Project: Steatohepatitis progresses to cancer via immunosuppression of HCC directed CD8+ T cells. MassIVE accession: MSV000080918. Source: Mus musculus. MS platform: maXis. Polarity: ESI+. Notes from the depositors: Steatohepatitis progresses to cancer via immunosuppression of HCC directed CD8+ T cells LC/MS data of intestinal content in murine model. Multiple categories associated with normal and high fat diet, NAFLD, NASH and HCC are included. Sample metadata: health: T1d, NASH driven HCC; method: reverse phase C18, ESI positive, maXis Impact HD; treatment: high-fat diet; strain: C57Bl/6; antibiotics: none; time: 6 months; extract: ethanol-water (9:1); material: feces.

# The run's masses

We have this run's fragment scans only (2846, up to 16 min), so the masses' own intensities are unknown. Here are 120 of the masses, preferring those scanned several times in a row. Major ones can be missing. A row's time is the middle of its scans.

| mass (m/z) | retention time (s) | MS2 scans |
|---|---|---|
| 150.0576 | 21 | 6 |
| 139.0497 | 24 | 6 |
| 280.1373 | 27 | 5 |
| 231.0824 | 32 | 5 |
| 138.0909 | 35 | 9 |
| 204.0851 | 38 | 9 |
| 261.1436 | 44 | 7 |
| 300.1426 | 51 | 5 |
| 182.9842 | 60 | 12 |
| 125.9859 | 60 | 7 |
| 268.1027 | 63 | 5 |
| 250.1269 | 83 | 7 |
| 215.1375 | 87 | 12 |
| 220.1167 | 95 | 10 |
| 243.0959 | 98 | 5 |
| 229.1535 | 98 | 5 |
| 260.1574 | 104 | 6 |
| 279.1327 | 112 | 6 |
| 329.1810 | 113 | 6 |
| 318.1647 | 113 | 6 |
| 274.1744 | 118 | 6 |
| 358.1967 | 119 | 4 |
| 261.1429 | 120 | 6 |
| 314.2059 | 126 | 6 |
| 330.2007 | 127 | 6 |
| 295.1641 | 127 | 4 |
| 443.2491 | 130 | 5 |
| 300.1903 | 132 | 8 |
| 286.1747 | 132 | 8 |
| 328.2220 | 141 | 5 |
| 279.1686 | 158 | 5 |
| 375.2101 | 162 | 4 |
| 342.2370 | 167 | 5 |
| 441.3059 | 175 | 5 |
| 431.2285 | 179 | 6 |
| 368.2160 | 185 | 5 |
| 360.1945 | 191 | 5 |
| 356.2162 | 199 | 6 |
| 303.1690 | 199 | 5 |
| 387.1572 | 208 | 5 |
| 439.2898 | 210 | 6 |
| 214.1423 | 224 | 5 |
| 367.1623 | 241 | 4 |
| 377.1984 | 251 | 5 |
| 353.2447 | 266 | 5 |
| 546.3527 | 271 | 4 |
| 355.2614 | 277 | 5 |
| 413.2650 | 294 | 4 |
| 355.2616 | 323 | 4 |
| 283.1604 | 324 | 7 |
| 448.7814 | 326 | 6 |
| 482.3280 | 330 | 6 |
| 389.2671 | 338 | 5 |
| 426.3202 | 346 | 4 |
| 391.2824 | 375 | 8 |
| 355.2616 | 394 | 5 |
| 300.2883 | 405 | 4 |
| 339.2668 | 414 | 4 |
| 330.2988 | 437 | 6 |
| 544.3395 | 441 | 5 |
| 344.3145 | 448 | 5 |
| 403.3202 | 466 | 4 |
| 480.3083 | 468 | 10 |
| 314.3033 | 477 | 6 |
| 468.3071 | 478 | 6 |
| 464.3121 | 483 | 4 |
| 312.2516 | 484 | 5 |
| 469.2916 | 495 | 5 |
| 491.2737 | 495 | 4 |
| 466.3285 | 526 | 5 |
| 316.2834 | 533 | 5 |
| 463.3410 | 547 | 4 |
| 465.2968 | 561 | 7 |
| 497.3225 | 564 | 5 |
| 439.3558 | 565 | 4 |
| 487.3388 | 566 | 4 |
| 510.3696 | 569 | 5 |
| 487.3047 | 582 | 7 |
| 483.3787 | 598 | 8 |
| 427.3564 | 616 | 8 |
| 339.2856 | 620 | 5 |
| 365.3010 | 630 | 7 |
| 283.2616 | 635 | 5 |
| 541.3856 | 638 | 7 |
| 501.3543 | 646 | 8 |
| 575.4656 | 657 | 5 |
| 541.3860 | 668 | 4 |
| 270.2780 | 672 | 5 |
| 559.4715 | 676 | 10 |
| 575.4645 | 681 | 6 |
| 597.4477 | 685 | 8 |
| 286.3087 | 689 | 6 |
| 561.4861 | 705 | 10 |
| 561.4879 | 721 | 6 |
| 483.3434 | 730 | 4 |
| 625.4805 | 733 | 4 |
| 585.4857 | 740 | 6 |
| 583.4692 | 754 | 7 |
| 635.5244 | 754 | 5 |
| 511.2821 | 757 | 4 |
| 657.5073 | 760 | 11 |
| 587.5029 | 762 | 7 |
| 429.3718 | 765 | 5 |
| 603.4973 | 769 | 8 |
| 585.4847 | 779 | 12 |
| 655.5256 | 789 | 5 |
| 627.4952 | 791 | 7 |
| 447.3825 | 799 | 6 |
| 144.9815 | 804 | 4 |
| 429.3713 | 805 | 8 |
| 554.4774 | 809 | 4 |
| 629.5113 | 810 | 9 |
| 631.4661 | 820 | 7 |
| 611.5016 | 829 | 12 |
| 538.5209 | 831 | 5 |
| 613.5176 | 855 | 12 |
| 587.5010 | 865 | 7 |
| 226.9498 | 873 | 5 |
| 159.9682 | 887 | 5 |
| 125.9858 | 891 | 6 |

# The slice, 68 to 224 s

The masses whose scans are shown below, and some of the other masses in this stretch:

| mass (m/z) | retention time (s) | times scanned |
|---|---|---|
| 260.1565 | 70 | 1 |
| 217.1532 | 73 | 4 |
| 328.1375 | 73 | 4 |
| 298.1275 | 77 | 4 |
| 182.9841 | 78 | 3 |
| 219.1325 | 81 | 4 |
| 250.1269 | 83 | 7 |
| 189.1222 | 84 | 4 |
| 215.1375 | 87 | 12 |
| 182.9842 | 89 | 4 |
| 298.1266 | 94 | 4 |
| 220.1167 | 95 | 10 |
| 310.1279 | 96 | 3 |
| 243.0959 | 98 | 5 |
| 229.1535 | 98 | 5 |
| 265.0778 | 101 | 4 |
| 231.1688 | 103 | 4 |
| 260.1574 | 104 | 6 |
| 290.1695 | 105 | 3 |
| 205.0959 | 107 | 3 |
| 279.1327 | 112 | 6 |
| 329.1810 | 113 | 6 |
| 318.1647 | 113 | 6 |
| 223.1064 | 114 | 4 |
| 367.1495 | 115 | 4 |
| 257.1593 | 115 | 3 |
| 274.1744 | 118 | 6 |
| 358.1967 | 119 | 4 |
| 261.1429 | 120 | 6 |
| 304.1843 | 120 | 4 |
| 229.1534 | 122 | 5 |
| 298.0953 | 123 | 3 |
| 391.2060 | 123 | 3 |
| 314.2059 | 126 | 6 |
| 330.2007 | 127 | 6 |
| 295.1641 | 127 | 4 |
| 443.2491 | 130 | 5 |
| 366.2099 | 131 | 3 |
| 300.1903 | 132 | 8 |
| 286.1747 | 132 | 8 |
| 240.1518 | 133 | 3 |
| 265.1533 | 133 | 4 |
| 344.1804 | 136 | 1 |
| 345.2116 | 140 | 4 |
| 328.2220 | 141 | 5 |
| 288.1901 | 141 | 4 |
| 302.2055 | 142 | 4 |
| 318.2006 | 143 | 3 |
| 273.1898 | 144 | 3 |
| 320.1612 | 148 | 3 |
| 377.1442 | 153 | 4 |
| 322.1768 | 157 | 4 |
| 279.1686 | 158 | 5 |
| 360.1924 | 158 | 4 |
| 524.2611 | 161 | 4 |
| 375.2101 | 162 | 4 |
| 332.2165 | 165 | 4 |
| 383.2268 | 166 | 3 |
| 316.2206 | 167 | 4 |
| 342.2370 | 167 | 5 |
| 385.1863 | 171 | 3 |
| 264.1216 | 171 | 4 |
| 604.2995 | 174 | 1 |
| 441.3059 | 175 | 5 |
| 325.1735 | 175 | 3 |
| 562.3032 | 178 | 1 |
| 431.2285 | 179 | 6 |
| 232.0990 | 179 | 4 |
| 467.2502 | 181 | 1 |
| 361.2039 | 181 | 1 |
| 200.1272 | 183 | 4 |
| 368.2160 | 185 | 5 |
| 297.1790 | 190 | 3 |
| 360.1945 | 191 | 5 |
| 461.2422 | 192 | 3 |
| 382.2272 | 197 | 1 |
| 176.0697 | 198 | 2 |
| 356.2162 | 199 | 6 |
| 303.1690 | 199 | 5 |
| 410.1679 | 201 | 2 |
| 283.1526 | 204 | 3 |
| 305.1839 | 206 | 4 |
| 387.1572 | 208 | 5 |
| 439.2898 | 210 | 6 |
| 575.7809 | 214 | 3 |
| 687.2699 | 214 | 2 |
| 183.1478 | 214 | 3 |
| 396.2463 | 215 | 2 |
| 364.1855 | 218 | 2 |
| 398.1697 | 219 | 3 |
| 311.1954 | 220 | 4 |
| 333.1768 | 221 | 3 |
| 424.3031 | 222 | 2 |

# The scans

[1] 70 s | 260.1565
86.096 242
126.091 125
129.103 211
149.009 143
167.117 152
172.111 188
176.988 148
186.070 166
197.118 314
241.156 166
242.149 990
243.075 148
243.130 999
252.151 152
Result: Mass differences fit NH3 to 243.130. Low-mass fragments fit 86.096 C5H12N+. Commonly read as 86.096 (leucine or isoleucine immonium), though other structures fit. No formula scored well. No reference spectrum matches.

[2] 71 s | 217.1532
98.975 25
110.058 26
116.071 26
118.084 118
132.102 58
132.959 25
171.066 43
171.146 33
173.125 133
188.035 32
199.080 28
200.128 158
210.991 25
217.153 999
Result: Ion C10H21N2O3+, likely [M+H]+ of C10H20N2O3; structure open.

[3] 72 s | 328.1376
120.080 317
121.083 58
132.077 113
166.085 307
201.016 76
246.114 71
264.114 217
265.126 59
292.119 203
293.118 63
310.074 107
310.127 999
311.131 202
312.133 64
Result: Ion C15H22NO7+, likely [M+H]+ of C15H21NO7; structure open.
Peaks:
310.127 = C15H20NO6+ (H2O lost)
166.085 = C9H12NO2+ (C6H10O5 lost)
120.080 = C8H10N+

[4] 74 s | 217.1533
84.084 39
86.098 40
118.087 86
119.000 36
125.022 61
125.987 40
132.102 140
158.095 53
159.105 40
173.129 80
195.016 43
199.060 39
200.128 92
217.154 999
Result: Ion formula probably C10H21N2O3+.

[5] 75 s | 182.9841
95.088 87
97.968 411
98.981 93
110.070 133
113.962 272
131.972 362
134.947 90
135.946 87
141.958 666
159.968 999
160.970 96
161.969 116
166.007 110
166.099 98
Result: Likely inorganic or metal-containing ion.

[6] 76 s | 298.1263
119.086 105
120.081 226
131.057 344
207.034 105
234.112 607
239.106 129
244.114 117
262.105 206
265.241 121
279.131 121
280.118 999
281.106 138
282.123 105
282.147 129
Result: Ion formula probably C14H20NO6+.
Peaks:
280.118 = C14H18NO5+ (H2O lost)
262.105 = C14H16NO4+ (2 H2O lost)
234.112 = C13H16NO3+ (CH2O2 + H2O lost)
120.081 = C8H10N+ (C6H10O6 lost)
119.086 = C9H11+ (C5H9NO6 lost)

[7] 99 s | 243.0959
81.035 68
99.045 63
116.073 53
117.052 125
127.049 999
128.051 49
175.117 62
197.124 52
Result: Ion C10H15N2O5+, likely [M+H]+ of C10H14N2O5; structure open.
Candidates for C10H14N2O5 [M+H]+, with the chance of each:
Thymidine, Cc1cn(C2CC(O)C(CO)O2)c(=O)[nH]c1=O, p=0.12
Cc1cn(C2OCC(O)C2CO)c(=O)nc1O, p=0.05
Cc1cn(C2OCC(CO)C2O)c(=O)[nH]c1=O, p=0.03
Cc1cn(C2CC(O)C(O)CO2)c(=O)[nH]c1=O, p=0.03
not listed, p=0.77
Peaks:
127.049 = C5H7N2O2+ (C5H8O3 lost)
99.045 = C5H7O2+ (C5H8N2O3 lost)

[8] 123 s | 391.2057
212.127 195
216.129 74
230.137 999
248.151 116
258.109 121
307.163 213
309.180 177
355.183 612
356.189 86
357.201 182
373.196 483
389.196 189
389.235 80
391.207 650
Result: Ion C17H31N2O8+, likely [M+H]+ of C17H30N2O8; structure open. Class: Carboxylic acids and derivatives.
Peaks:
391.207 = C17H31N2O8+ (precursor)
373.196 = C17H29N2O7+ (H2O lost)
355.183 = C17H27N2O6+ (2 H2O lost)
309.180 = C16H25N2O4+
307.163 = C16H23N2O4+
258.109 = C12H18O6+•
248.151 = C14H20N2O2+•
230.137 = C11H20NO4+ (C6H11NO4 lost)
212.127 = C11H18NO3+ (C6H13NO5 lost)

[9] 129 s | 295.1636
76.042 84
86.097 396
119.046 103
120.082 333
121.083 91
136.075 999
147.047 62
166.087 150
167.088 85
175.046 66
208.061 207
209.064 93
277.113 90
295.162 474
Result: Ion C15H23N2O4+, likely [M+H]+ of C15H22N2O4; structure open. Class: Carboxylic acids and derivatives.
Candidates for C15H22N2O4 [M+H]+, with the chance of each:
H-Tyr-Leu-OH, CC(C)CC(NC(=O)C(N)Cc1ccc(O)cc1)C(=O)O, p=0.06
H-Leu-Tyr-OH, CC(C)CC(N)C(=O)NC(Cc1ccc(O)cc1)C(=O)O, p=0.04
not listed, p=0.90
Peaks:
295.162 = C15H23N2O4+ (precursor)
136.075 = C8H10NO+ (C7H13NO3 lost)
86.097 = C5H12N+

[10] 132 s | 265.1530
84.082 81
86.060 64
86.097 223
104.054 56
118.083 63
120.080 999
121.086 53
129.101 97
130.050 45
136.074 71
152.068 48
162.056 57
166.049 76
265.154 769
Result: Ion C14H21N2O3+, likely [M+H]+ of C14H20N2O3; structure open.
Peaks:
265.154 = C14H21N2O3+ (precursor)
166.049 = C8H8NO3+ (C6H13N lost)
130.050 = C5H8NO3+ (C9H13N lost)
129.101 = C6H13N2O+ (C8H8O2 lost)
121.086 = C5H13O3+ (C9H8N2 lost)
120.080 = C8H10N+ (C6H11NO3 lost)
86.097 = C5H12N+ (C9H9NO3 lost)
86.060 = C4H8NO+ (C10H13NO2 lost)

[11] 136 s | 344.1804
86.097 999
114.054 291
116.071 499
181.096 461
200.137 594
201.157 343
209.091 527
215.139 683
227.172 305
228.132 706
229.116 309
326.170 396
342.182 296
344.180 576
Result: Ion formula probably C15H26N3O6+. This scan alone may not settle the call.
Peaks:
344.180 = C15H26N3O6+ (precursor)
326.170 = C15H24N3O5+ (H2O lost)
215.139 = C10H19N2O3+ (C5H7NO3 lost)
209.091 = C10H13N2O3+ (C5H13NO3 lost)
181.096 = C9H13N2O2+ (C6H13NO4 lost)
116.071 = C5H10NO2+
114.054 = C5H8NO2+
86.097 = C5H12N+

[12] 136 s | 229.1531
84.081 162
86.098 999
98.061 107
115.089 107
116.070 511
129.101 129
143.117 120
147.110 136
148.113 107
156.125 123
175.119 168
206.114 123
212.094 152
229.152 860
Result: Ion C11H21N2O3+, likely [M+H]+ of C11H20N2O3; structure open.

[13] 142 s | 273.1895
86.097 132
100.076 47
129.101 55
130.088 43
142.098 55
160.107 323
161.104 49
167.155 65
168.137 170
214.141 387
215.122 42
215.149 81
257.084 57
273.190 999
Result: Ion C12H25N4O3+, likely [M+H]+ of C12H24N4O3; structure open. Class: Carboxylic acids and derivatives.
Candidates for C12H24N4O3 [M+H]+, with the chance of each:
CCC(C)C(NC(=O)CCCCNC(=N)N)C(=O)O (in silico), p=0.13
CC(C)CC(NC(=O)CCCCNC(=N)N)C(=O)O (in silico), p=0.08
not listed, p=0.79
Peaks:
273.190 = C12H25N4O3+ (precursor)
215.149 = C9H19N4O2+ (C3H6O lost)
168.137 = C10H18NO+ (C2H7N3O2 lost)
167.155 = C10H19N2+ (C2H6N2O3 lost)
160.107 = C6H14N3O2+ (C6H11NO lost)
142.098 = C6H12N3O+ (C6H13NO2 lost)
129.101 = C6H13N2O+ (C6H12N2O2 lost)
100.076 = C5H10NO+ (C7H15N3O2 lost)

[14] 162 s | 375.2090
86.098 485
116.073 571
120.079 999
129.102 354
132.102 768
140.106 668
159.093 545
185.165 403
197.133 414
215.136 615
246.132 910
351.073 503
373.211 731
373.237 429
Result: Low-mass fragments fit 129.102 C6H13N2O+. No formula scored well. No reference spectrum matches.

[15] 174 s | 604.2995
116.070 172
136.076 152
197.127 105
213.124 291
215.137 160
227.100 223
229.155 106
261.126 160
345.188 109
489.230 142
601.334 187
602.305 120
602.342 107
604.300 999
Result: Low-mass fragments fit 116.070 C5H10NO2+. No formula scored well. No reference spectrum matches.

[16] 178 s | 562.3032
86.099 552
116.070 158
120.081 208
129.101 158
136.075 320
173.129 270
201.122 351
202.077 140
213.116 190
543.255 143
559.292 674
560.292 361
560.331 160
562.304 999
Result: Low-mass fragments fit 120.081 C8H10N+, 116.070 C5H10NO2+. Commonly read as 120.081 (phenylalanine immonium), though other structures fit. No formula scored well. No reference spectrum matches.

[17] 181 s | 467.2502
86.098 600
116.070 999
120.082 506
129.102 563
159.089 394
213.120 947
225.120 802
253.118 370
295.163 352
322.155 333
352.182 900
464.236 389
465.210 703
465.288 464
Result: Low-mass fragments fit 116.070 C5H10NO2+. No formula scored well. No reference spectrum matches.

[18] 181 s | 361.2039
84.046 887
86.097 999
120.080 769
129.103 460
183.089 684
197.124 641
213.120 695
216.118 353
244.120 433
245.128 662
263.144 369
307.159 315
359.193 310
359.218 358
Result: Low-mass fragments fit 129.103 C6H13N2O+, 120.080 C8H10N+. Commonly read as 120.080 (phenylalanine immonium), though other structures fit. No formula scored well. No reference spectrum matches.

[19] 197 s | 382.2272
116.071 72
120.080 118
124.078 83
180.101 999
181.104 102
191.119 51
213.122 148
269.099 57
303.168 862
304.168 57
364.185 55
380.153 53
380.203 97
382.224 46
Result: Low-mass fragments fit 120.080 C8H10N+, 116.071 C5H10NO2+. No formula scored well. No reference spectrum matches.

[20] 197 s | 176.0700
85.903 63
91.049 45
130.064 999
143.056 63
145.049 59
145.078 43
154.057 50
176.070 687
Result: Ion C10H10NO2+, likely [M+H]+ of C10H9NO2; structure open.
Candidates for C10H9NO2 [M+H]+, with the chance of each:
Indole-3-acetic acid, O=C(O)Cc1c[nH]c2ccccc12, p=0.34
not listed, p=0.66
Peaks:
176.070 = C10H10NO2+ (precursor)
130.064 = C9H8N+ (CH2O2 lost)

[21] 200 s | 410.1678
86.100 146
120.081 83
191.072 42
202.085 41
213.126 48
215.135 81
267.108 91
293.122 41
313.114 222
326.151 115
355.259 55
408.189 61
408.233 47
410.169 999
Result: Ion C20H25N3NaO5+, likely [M+Na]+ of C20H25N3O5; structure open. Another ion of the same compound would help confirm this.
Peaks:
410.169 = C20H25N3NaO5+ (precursor)
313.114 = C15H18N2NaO4+ (C5H7NO lost)
293.122 = C13H20NNaO5+•
213.126 = C15H17O+ (C5H8N3NaO4 lost)
202.085 = C12H12NO2+
191.072 = C14H9N+•
120.081 = C8H10N+

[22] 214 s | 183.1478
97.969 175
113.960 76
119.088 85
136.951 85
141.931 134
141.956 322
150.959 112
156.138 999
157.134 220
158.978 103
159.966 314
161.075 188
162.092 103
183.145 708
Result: Mass differences fit HCN to 156.138. Low-mass fragments fit 157.134 C8H17N2O+. No formula scored well. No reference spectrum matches.

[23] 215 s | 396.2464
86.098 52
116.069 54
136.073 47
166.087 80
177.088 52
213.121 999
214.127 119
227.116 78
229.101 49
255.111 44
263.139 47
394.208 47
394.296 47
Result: Ion C20H34N3O5+, likely [M+H]+ of C20H33N3O5; structure open. This scan alone may not settle the call.
Peaks:
263.139 = C14H19N2O3+ (C6H15NO2 lost)
213.121 = C10H17N2O3+ (C10H17NO2 lost)

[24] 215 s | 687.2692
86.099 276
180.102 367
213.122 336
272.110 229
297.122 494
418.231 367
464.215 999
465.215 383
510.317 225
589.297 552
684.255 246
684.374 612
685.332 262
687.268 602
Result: Mass differences fit H3PO4 to 589.297. No formula scored well. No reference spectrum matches.

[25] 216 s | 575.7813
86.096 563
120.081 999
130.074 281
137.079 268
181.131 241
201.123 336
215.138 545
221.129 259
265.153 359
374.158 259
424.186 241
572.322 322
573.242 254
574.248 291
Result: Low-mass fragments fit 120.081 C8H10N+, 86.096 C5H12N+. Commonly read as 120.081 (phenylalanine immonium), 86.096 (leucine or isoleucine immonium), though other structures fit. No formula scored well. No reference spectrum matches.

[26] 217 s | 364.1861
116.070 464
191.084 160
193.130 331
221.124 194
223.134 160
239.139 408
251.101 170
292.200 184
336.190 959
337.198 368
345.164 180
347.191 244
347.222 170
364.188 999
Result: The ion is C18H26N3O5+. This scan alone may not settle the call.
Peaks:
364.188 = C18H26N3O5+ (precursor)
336.190 = C17H26N3O4+ (CO lost)
292.200 = C16H26N3O2+ (C2O3 lost)
251.101 = C12H15N2O4+ (C6H11NO lost)
239.139 = C12H19N2O3+ (C6H7NO2 lost)
223.134 = C16H17N+•
191.084 = C15H11+
116.070 = C5H10NO2+

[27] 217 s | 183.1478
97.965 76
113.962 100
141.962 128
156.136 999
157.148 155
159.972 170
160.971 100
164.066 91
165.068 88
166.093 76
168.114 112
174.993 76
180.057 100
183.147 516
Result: The ion is C10H19N2O+. This scan alone may not settle the call. Some main peaks are unassigned, so the spectrum may be mixed.

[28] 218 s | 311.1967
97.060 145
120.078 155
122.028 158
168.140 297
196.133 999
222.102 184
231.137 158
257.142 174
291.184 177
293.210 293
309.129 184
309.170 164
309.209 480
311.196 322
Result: Ion formula probably C16H27N2O4+. This scan alone may not settle the call.

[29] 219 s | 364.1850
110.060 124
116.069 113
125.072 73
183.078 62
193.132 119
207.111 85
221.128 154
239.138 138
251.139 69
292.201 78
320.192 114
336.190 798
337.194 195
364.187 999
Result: The ion is C18H26N3O5+.
Peaks:
364.187 = C18H26N3O5+ (precursor)
336.190 = C17H26N3O4+ (CO lost)
292.201 = C16H26N3O2+ (C2O3 lost)
251.139 = C13H19N2O3+ (C5H7NO2 lost)
239.138 = C12H19N2O3+ (C6H7NO2 lost)
221.128 = C12H17N2O2+ (C6H9NO3 lost)
207.111 = C11H15N2O2+ (C7H11NO3 lost)
193.132 = C11H17N2O+ (C7H9NO4 lost)
110.060 = C6H8NO+

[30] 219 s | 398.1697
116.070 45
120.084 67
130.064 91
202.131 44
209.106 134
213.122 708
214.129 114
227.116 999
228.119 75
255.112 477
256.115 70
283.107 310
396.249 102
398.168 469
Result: Ion C21H24N3O5+, likely [M+H]+ of C21H23N3O5; structure open.
Candidates for C21H23N3O5 [M+H]+, with the chance of each:
O=C(Cc1c[nH]c2ccccc12)C(=O)N1CCCC1C(=O)N1CCCC1C(=O)O (in silico), p=0.21
not listed, p=0.79
Peaks:
398.168 = C21H24N3O5+ (precursor)
283.107 = C16H15N2O3+ (C5H9NO2 lost)
255.112 = C15H15N2O2+ (C6H9NO3 lost)
227.116 = C14H15N2O+ (C7H9NO4 lost)
213.122 = C10H17N2O3+ (C11H7NO2 lost)
209.106 = C14H13N2+ (C7H11NO5 lost)
130.064 = C9H8N+
116.070 = C5H10NO2+

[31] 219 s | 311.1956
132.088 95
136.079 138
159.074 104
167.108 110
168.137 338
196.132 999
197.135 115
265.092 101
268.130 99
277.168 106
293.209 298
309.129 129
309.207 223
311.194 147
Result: Ion C16H27N2O4+, likely [M+H]+ of C16H26N2O4; structure open.
Peaks:
311.194 = C16H27N2O4+ (precursor)
196.132 = C11H18NO2+ (C5H9NO2 lost)
168.137 = C10H18NO+ (C6H9NO3 lost)

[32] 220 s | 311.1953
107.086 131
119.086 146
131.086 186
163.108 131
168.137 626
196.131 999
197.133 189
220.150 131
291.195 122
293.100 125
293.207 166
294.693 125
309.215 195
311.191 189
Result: Ion formula probably C16H27N2O4+.

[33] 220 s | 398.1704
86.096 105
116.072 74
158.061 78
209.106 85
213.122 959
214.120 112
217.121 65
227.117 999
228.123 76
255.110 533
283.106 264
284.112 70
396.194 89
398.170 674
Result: Ion C21H24N3O5+, likely [M+H]+ of C21H23N3O5; structure open.
Candidates for C21H23N3O5 [M+H]+, with the chance of each:
O=C(Cc1c[nH]c2ccccc12)C(=O)N1CCCC1C(=O)N1CCCC1C(=O)O (in silico), p=0.21
not listed, p=0.79
Peaks:
398.170 = C21H24N3O5+ (precursor)
283.106 = C16H15N2O3+ (C5H9NO2 lost)
255.110 = C12H17NO5+•
228.123 = C11H18NO4+ (C10H6N2O lost)
227.117 = C14H15N2O+ (C7H9NO4 lost)
217.121 = C14H17O2+ (C7H7N3O3 lost)
213.122 = C10H17N2O3+ (C11H7NO2 lost)
209.106 = C14H13N2+ (C7H11NO5 lost)
86.096 = C5H12N+

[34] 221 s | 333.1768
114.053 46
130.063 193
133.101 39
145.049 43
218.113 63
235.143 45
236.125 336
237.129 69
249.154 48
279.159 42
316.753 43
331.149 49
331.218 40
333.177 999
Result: Appears at about the same time as scan 31, and the two masses fit one molecule, C16H26N2O4, as [M+H]+ there and [M+Na]+ here. The ion is then C16H26N2NaO4+.

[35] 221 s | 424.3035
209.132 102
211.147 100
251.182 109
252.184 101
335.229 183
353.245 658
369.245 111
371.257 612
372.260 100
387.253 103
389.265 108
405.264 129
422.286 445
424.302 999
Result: The ion is C24H42NO5+.

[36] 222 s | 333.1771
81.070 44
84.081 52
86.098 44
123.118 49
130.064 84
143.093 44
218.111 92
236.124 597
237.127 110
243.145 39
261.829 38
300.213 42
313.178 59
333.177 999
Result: Comes out with scan 31, and together they fit one molecule, C16H26N2O4, as [M+H]+ there and [M+Na]+ here. The ion is then C16H26N2NaO4+.
Peaks:
333.177 = C16H26N2NaO4+ (precursor)
243.145 = C13H20N2NaO+ (C3H6O3 lost)
236.124 = C11H19NNaO3+ (C5H7NO lost)
130.064 = C9H8N+
84.081 = C5H10N+
81.070 = C6H9+

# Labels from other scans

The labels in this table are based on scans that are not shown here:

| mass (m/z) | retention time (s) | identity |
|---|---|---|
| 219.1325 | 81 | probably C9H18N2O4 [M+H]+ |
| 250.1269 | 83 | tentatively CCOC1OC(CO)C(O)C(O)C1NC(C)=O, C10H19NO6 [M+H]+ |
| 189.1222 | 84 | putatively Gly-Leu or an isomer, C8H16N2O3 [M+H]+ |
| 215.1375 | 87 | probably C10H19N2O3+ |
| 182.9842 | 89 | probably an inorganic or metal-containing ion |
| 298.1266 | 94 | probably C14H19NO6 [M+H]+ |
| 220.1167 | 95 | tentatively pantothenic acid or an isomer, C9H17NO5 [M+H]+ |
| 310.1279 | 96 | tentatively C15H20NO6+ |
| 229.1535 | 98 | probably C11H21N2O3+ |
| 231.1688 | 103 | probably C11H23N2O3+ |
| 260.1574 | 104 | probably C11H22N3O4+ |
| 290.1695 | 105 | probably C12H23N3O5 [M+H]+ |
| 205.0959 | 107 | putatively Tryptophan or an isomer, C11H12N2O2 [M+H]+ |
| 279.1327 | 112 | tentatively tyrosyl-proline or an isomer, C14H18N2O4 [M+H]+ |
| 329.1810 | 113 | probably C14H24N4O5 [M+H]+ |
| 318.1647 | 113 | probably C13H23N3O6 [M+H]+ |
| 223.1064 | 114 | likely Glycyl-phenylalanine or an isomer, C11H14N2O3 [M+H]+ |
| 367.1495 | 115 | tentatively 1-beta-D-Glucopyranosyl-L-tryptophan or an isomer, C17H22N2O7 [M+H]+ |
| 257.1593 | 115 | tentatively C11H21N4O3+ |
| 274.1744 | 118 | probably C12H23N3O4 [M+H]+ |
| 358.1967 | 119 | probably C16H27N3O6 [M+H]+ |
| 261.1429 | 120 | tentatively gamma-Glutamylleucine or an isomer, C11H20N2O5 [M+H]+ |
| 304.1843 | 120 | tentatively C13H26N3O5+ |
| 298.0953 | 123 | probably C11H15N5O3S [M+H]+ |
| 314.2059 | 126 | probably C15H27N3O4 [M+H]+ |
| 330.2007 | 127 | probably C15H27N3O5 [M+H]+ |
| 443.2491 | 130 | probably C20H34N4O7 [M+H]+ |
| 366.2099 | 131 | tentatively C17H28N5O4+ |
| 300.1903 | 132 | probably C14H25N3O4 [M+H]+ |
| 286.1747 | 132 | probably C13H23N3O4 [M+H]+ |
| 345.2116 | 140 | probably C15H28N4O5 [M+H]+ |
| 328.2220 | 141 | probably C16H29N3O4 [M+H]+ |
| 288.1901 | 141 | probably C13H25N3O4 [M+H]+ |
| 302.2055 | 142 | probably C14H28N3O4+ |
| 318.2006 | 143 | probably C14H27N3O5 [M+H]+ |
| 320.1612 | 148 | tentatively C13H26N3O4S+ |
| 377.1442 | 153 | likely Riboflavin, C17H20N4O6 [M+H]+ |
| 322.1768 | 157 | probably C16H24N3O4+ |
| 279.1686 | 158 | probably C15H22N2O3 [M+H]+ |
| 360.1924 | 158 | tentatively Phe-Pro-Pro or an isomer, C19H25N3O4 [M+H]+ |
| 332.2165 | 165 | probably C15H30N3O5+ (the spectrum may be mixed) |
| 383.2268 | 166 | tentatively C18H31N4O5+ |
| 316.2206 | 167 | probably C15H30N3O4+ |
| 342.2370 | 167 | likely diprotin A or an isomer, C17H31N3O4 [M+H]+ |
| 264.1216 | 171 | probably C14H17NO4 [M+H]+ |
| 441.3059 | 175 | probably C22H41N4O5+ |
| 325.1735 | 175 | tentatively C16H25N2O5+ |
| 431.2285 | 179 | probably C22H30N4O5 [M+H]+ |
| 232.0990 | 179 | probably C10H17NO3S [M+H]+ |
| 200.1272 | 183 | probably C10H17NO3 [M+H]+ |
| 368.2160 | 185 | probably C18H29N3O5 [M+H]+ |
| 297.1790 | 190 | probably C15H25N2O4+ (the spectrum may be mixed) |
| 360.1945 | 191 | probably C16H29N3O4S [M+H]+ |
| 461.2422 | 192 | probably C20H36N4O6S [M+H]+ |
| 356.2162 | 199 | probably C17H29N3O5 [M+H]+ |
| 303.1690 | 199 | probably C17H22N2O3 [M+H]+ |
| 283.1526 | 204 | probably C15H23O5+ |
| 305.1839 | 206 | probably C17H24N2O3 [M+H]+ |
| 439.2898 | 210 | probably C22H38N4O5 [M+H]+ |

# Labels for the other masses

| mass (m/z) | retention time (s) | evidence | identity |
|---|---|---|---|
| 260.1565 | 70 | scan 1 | not assigned |
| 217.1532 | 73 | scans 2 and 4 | probably C10H20N2O3 [M+H]+ |
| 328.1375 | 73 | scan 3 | probably C15H21NO7 [M+H]+ |
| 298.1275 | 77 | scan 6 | tentatively C14H20NO6+ |
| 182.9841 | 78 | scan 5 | probably an inorganic or metal-containing ion |
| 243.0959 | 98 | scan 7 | probably C10H14N2O5 [M+H]+ |
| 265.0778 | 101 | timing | probably [M+Na]+ of the molecule that gives 243.0959 (C10H14N2O5) |
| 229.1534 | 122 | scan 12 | probably C11H20N2O3 [M+H]+ |
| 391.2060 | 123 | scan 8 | probably C17H30N2O8 [M+H]+ |
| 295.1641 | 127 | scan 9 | probably C15H22N2O4 [M+H]+ |
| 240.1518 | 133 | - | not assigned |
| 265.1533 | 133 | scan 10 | probably C14H20N2O3 [M+H]+ |
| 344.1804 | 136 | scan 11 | tentatively C15H26N3O6+ |
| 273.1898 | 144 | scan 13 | probably C12H24N4O3 [M+H]+ |
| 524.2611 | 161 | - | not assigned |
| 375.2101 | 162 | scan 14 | not assigned |
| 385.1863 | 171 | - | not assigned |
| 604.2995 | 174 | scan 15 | not assigned |
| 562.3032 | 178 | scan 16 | not assigned |
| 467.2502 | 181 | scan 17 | not assigned |
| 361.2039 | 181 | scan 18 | not assigned |
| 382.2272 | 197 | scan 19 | not assigned |
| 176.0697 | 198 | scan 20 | probably C10H9NO2 [M+H]+ |
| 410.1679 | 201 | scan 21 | probably C20H25N3O5 [M+Na]+ |
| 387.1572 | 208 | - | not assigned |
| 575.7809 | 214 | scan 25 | not assigned |
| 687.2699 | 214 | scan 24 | not assigned |
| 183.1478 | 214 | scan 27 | probably C10H19N2O+ (the spectrum may be mixed) |
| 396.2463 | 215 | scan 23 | probably C20H33N3O5 [M+H]+ |
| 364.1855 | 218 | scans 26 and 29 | probably C18H26N3O5+ |
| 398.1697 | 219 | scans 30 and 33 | probably C21H23N3O5 [M+H]+ |
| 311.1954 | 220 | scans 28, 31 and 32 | probably C16H26N2O4 [M+H]+ |
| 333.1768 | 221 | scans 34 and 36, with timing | probably [M+Na]+ of the molecule that gives 311.1954 (C16H26N2O4) |
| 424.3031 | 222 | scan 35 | probably C24H42NO5+ |

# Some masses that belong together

- At 98 s, 2 masses probably come from one molecule, C10H14N2O5: 243.0959 [M+H]+ and 265.0778 [M+Na]+.
- At 220 s, 2 masses probably come from one molecule, C16H26N2O4: 311.1954 [M+H]+ and 333.1768 [M+Na]+.